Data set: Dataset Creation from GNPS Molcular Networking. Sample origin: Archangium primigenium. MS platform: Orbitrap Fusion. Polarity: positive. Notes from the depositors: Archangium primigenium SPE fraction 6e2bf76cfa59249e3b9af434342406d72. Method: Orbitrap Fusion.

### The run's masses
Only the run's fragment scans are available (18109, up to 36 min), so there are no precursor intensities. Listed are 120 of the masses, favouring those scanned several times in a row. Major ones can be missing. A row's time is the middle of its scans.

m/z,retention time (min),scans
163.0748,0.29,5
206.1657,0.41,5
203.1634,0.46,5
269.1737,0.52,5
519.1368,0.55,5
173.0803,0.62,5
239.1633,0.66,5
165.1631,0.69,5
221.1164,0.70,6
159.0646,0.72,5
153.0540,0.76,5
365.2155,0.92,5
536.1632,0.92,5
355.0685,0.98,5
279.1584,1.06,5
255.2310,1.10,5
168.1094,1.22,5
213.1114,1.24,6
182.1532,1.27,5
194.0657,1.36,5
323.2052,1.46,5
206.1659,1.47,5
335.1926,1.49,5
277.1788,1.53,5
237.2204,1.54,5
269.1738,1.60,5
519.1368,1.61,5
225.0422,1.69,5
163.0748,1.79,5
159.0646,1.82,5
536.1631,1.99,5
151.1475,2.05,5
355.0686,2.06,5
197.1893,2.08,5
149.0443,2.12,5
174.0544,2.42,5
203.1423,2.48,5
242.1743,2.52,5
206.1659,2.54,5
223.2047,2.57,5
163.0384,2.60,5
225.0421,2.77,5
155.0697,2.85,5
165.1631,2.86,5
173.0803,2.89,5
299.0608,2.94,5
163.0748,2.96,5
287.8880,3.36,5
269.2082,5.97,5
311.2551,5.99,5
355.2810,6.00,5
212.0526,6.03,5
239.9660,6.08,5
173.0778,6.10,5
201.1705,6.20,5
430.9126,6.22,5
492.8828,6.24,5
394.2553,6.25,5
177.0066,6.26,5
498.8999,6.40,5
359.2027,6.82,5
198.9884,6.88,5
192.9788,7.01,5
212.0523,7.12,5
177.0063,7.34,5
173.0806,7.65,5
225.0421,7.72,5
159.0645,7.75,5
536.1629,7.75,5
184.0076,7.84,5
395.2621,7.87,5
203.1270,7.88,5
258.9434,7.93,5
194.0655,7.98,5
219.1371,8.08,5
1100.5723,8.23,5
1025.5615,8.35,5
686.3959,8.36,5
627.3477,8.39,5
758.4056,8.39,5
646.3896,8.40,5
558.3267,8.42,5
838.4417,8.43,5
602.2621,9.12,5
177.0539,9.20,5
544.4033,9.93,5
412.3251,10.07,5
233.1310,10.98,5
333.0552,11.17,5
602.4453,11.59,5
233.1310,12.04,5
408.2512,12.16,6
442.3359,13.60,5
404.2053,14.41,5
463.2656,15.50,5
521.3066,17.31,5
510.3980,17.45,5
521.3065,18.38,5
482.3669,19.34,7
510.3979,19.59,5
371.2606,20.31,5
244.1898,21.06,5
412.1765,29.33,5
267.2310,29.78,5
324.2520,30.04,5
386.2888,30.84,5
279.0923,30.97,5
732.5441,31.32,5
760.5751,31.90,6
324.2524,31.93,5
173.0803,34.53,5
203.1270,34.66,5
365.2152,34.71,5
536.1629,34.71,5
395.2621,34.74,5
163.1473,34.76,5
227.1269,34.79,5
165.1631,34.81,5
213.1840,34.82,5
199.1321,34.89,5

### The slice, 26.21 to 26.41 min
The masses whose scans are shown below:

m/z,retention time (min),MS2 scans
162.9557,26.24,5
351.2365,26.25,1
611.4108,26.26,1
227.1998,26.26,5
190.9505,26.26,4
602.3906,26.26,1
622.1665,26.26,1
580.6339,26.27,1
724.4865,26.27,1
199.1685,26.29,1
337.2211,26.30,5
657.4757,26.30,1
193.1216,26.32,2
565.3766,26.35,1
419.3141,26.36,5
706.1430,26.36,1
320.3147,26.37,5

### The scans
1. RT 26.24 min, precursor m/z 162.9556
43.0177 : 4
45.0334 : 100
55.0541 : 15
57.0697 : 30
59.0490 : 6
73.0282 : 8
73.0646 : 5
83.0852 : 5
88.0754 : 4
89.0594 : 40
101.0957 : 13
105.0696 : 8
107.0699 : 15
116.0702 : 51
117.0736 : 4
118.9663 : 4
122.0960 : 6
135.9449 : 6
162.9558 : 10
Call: Unknown.

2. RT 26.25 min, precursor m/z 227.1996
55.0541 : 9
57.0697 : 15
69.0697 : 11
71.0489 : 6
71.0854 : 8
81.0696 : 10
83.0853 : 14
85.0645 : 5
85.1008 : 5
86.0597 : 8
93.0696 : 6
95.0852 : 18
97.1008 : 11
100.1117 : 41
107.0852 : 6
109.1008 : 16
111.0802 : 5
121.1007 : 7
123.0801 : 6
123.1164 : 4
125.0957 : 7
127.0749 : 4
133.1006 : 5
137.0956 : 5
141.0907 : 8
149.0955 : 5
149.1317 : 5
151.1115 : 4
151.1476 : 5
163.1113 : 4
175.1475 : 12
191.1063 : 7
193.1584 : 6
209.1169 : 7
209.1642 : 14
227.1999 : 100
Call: Ion C14H27O2+, likely [M+H]+ of C14H26O2; structure open. Estimated probability 0.97.
Annotated peaks:
227.1999 = precursor
193.1584 = C13H21O+
175.1475 = C13H19+
151.1476 = C11H19+ (loss of C3H8O2)
149.1317 = C11H17+
141.0907 = C8H13O2+ (loss of C6H14)
127.0749 = C7H11O2+ (loss of C7H16)
125.0957 = C8H13O+ (loss of C6H14O)
123.1164 = C9H15+ (loss of C5H12O2)
123.0801 = C8H11O+
121.1007 = C9H13+
111.0802 = C7H11O+ (loss of C7H16O)
109.1008 = C8H13+ (loss of C6H14O2)
107.0852 = C8H11+
97.1008 = C7H13+ (loss of C7H14O2)
95.0852 = C7H11+ (loss of C7H16O2)
93.0696 = C7H9+
85.1008 = C6H13+ (loss of C8H14O2)
85.0645 = C5H9O+ (loss of C9H18O)
83.0853 = C6H11+ (loss of C8H16O2)
81.0696 = C6H9+ (loss of C8H18O2)
71.0854 = C5H11+ (loss of C9H16O2)
71.0489 = C4H7O+ (loss of C10H20O)
69.0697 = C5H9+ (loss of C9H18O2)
57.0697 = C4H9+ (loss of C10H18O2)
55.0541 = C4H7+ (loss of C10H20O2)

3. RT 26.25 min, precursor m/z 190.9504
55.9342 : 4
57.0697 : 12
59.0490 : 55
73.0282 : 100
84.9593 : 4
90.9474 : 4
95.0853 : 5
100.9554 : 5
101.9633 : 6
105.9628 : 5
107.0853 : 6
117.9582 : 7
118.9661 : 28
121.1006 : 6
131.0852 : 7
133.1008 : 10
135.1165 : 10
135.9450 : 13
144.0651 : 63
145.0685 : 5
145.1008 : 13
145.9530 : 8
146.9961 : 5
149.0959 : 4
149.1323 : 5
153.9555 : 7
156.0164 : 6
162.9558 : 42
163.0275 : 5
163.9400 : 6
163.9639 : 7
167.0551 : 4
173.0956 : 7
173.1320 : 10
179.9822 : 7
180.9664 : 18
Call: Mass differences fit CO to 162.9558.

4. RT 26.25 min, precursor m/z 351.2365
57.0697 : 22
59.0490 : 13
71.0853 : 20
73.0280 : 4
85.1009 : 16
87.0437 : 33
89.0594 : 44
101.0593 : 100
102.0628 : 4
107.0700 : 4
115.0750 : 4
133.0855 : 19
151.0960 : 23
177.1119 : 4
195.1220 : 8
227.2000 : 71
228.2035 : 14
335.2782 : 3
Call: Ion C17H35O7+, likely [M+H]+ of C17H34O7; structure open. Estimated probability 0.89.
Annotated peaks:
227.2000 = C14H27O2+ (loss of C3H8O5)
195.1220 = C8H19O5+ (loss of C9H16O2)
151.0960 = C6H15O4+
115.0750 = C6H11O2+
101.0593 = C5H9O2+
89.0594 = C4H9O2+
87.0437 = C4H7O2+
85.1009 = C6H13+
73.0280 = C3H5O2+
71.0853 = C5H11+
59.0490 = C3H7O+
57.0697 = C4H9+

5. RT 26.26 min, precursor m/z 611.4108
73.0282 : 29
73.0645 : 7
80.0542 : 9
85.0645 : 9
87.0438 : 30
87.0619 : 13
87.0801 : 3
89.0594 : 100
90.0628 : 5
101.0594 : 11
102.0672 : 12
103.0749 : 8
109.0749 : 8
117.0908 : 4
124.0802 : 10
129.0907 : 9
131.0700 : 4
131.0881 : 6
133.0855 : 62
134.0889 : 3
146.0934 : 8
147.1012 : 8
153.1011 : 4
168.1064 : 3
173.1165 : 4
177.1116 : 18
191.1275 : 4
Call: Small ions: 147.1012 C7H15O3+, 129.0907 C7H13O2+, 103.0749 C5H11O2+, 101.0594 C5H9O2+, 89.0594 C4H9O2+, 87.0438 C4H7O2+, 85.0645 C5H9O+, 73.0645 C4H9O+, 73.0282 C3H5O2+. Possible markers: 89.0594 (polyethylene glycol unit). Tentative formulas, best first: C32H60NaO9+, score 0.15.

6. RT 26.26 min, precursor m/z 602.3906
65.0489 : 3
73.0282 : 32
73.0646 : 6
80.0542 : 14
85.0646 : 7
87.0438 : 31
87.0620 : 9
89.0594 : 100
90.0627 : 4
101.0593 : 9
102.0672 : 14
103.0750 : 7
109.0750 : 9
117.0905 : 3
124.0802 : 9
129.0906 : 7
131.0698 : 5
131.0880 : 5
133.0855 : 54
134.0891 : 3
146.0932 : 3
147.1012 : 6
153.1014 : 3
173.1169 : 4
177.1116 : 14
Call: Small ions: 147.1012 C7H15O3+, 129.0906 C7H13O2+, 103.0750 C5H11O2+, 101.0593 C5H9O2+, 89.0594 C4H9O2+, 87.0438 C4H7O2+, 85.0646 C5H9O+, 73.0646 C4H9O+, 73.0282 C3H5O2+. Possible markers: 89.0594 (polyethylene glycol unit).

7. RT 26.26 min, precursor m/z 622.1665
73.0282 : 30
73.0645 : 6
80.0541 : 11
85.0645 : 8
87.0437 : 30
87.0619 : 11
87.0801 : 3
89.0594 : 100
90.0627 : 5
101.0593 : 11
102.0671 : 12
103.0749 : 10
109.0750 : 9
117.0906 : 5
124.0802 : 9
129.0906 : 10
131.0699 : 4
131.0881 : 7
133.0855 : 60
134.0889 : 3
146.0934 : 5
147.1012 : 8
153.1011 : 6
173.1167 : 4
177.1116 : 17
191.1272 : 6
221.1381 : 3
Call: Small ions: 147.1012 C7H15O3+, 129.0906 C7H13O2+, 117.0906 C6H13O2+, 103.0749 C5H11O2+, 101.0593 C5H9O2+, 89.0594 C4H9O2+, 87.0437 C4H7O2+, 85.0645 C5H9O+, 73.0645 C4H9O+, 73.0282 C3H5O2+. Possible markers: 89.0594 (polyethylene glycol unit).

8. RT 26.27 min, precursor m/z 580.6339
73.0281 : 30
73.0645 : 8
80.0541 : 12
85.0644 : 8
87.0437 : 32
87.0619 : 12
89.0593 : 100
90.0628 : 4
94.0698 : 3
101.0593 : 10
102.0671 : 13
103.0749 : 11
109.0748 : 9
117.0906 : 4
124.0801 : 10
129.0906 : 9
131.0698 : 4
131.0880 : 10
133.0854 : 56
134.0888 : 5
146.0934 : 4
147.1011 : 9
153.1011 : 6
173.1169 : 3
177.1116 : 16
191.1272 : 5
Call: Small ions: 147.1011 C7H15O3+, 129.0906 C7H13O2+, 103.0749 C5H11O2+, 101.0593 C5H9O2+, 89.0593 C4H9O2+, 87.0437 C4H7O2+, 85.0644 C5H9O+, 73.0645 C4H9O+, 73.0281 C3H5O2+. Possible markers: 89.0593 (polyethylene glycol unit).

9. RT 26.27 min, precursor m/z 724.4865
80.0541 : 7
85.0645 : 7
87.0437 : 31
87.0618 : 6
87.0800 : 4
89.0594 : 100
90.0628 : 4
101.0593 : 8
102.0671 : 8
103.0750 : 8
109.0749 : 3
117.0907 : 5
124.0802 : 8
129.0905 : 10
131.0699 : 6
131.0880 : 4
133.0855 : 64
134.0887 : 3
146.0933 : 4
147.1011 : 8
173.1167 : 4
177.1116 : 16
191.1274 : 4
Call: Small ions: 147.1011 C7H15O3+, 131.0699 C6H11O3+, 129.0905 C7H13O2+, 103.0750 C5H11O2+, 101.0593 C5H9O2+, 89.0594 C4H9O2+, 87.0437 C4H7O2+, 85.0645 C5H9O+. Possible markers: 89.0594 (polyethylene glycol unit). Tentative formulas, best first: C38H72NNaO8P+, score 0.25; C40H71NO8P+, score 0.17.

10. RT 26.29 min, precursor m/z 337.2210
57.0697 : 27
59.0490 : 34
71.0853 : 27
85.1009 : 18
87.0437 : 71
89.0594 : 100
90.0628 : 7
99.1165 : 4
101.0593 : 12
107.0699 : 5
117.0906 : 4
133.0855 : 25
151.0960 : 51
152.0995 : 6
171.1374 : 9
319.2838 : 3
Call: Ion C16H33O7+, likely [M+H]+ of C16H32O7; structure open. Estimated probability 0.88.
Annotated peaks:
171.1374 = C10H19O2+ (loss of C6H14O5)
151.0960 = C6H15O4+ (loss of C10H18O3)
107.0699 = C4H11O3+
101.0593 = C5H9O2+
89.0594 = C4H9O2+
87.0437 = C4H7O2+
85.1009 = C6H13+
71.0853 = C5H11+
59.0490 = C3H7O+
57.0697 = C4H9+

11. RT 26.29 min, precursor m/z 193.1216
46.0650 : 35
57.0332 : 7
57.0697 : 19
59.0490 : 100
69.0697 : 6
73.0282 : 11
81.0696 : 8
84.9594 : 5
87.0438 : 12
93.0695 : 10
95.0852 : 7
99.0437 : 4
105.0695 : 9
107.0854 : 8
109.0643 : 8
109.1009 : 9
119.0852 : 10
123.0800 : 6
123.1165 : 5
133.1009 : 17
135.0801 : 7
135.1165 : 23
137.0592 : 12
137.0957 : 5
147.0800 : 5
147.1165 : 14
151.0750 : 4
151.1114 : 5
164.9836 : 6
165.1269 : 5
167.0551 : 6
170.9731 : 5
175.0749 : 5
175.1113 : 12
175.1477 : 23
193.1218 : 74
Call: Ion C12H17O2+, likely [M+H]+ of C12H16O2; structure open. Estimated probability 0.87.
Annotated peaks:
193.1218 = precursor
175.1113 = C12H15O+ (loss of H2O)
165.1269 = C11H17O+ (loss of CO)
151.1114 = C10H15O+ (loss of C2H2O)
151.0750 = C9H11O2+ (loss of C3H6)
147.1165 = C11H15+ (loss of CH2O2)
147.0800 = C10H11O+ (loss of C2H6O)
137.0957 = C9H13O+ (loss of C3H4O)
137.0592 = C8H9O2+ (loss of C4H8)
135.1165 = C10H15+ (loss of C2H2O2)
135.0801 = C9H11O+ (loss of C3H6O)
123.1165 = C9H15+ (loss of C3H2O2)
123.0800 = C8H11O+ (loss of C4H6O)
119.0852 = C9H11+ (loss of C3H6O2)
109.1009 = C8H13+ (loss of C4H4O2)
109.0643 = C7H9O+ (loss of C5H8O)
107.0854 = C8H11+ (loss of C4H6O2)
105.0695 = C8H9+ (loss of C4H8O2)
99.0437 = C5H7O2+ (loss of C7H10)
95.0852 = C7H11+ (loss of C5H6O2)
93.0695 = C7H9+ (loss of C5H8O2)
87.0438 = C4H7O2+ (loss of C8H10)
81.0696 = C6H9+ (loss of C6H8O2)
73.0282 = C3H5O2+ (loss of C9H12)
69.0697 = C5H9+ (loss of C7H8O2)
59.0490 = C3H7O+ (loss of C9H10O)
57.0697 = C4H9+ (loss of C8H8O2)
57.0332 = C3H5O+ (loss of C9H12O)

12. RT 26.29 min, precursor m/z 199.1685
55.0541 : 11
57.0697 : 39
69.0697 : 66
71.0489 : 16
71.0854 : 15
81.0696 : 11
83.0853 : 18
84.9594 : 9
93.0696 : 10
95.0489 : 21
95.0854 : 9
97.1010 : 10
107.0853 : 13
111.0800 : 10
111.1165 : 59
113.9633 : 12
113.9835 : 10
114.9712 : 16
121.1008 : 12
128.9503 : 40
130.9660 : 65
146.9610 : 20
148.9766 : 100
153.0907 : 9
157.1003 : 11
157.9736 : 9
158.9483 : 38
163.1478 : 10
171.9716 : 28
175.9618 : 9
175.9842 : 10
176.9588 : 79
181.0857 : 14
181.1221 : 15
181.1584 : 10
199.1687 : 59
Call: Ion C12H23O2+, likely [M+H]+ of C12H22O2; structure open. Some main peaks are unassigned, so the spectrum may be mixed.

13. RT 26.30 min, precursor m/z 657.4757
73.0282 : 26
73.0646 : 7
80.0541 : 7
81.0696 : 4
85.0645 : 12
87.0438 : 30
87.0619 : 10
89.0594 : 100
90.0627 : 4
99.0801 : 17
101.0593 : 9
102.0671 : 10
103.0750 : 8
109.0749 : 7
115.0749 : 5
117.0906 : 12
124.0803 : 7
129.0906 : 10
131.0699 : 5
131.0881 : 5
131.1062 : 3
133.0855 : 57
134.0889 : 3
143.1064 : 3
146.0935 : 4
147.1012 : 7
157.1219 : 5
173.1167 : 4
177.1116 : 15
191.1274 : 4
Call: Ion formula probably C33H69O12+. Estimated probability 0.82. Likely class: Organooxygen compounds.
Annotated peaks:
177.1116 = C8H17O4+
173.1167 = C9H17O3+
157.1219 = C9H17O2+
147.1012 = C7H15O3+
131.0699 = C6H11O3+
129.0906 = C7H13O2+
117.0906 = C6H13O2+
115.0749 = C6H11O2+
103.0750 = C5H11O2+
101.0593 = C5H9O2+
99.0801 = C6H11O+
89.0594 = C4H9O2+
87.0438 = C4H7O2+
85.0645 = C5H9O+
73.0646 = C4H9O+
73.0282 = C3H5O2+

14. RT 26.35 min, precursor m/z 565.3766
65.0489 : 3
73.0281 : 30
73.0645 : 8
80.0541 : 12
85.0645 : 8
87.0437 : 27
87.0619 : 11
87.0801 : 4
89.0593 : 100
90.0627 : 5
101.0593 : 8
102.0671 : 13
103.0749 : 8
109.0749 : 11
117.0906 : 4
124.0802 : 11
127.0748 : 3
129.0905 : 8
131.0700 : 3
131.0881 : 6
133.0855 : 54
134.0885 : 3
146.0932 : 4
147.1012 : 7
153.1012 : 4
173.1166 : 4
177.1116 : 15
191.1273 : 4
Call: Small ions: 147.1012 C7H15O3+, 129.0905 C7H13O2+, 103.0749 C5H11O2+, 101.0593 C5H9O2+, 89.0593 C4H9O2+, 87.0437 C4H7O2+, 85.0645 C5H9O+, 73.0645 C4H9O+, 73.0281 C3H5O2+. Possible markers: 89.0593 (polyethylene glycol unit).

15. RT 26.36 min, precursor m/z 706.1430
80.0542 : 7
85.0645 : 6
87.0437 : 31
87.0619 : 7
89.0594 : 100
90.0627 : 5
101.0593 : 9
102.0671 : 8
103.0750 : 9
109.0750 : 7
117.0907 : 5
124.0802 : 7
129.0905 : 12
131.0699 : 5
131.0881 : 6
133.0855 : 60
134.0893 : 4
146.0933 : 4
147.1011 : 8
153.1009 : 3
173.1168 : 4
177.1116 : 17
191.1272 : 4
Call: Tentative formulas, best first: C27H32NO21+, score 0.71. Assuming C27H32NO21+: peaks explained: 191.1272 C9H19O4+, 177.1116 C8H17O4+, 173.1168 C9H17O3+, 147.1011 C7H15O3+, 131.0699 C6H11O3+, 129.0905 C7H13O2+, 117.0907 C6H13O2+, 103.0750 C5H11O2+, 101.0593 C5H9O2+, 89.0594 C4H9O2+, 87.0437 C4H7O2+, 85.0645 C5H9O+.

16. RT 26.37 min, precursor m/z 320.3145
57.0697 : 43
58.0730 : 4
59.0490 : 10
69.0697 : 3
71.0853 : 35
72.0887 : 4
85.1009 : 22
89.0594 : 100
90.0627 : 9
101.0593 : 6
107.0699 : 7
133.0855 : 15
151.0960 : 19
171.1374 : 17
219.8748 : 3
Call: Ion formula probably C18H42NO3+. Estimated probability 0.70.
Structure candidates for C18H38O3 [M+NH4]+, most likely first:
2-(2-tetradecoxyethoxy)ethanol, CCCCCCCCCCCCCCOCCOCCO: 0.23
not listed: 0.77
Annotated peaks:
171.1374 = C10H19O2+
107.0699 = C4H11O3+
101.0593 = C5H9O2+
85.1009 = C6H13+
71.0853 = C5H11+
59.0490 = C3H7O+
57.0697 = C4H9+

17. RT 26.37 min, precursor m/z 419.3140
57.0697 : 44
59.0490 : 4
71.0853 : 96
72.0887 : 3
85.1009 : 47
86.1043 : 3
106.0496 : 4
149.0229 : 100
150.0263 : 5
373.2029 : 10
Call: Tentative formulas, best first: C26H43O4+, score 0.76. Assuming C26H43O4+: assigned ions: 149.0229 C8H5O3+, 85.1009 C6H13+, 71.0853 C5H11+, 59.0490 C3H7O+, 57.0697 C4H9+.

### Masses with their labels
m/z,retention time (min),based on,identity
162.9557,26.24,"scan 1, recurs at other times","no label (perhaps background, or a peak's tail)"
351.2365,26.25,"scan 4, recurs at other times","probably C17H34O7 [M+H]+ (perhaps background, or a peak's tail)"
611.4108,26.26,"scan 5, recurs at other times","no label (perhaps background, or a peak's tail)"
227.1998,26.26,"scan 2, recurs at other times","probably C14H26O2 [M+H]+ (perhaps background, or a peak's tail)"
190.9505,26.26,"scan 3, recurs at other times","no label (perhaps background, or a peak's tail)"
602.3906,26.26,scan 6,no label
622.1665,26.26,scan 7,no label
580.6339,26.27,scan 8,no label
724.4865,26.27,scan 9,no label
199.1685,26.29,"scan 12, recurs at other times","probably C12H22O2 [M+H]+ (the spectrum may be mixed) (perhaps background, or a peak's tail)"
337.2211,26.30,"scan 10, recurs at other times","probably C16H32O7 [M+H]+ (perhaps background, or a peak's tail)"
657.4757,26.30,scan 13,tentatively C33H69O12+
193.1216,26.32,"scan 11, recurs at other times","probably C12H16O2 [M+H]+ (perhaps background, or a peak's tail)"
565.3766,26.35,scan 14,no label
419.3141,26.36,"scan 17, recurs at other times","no label (perhaps background, or a peak's tail)"
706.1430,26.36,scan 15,no label
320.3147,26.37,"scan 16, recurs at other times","tentatively C18H42NO3+ (perhaps background, or a peak's tail)"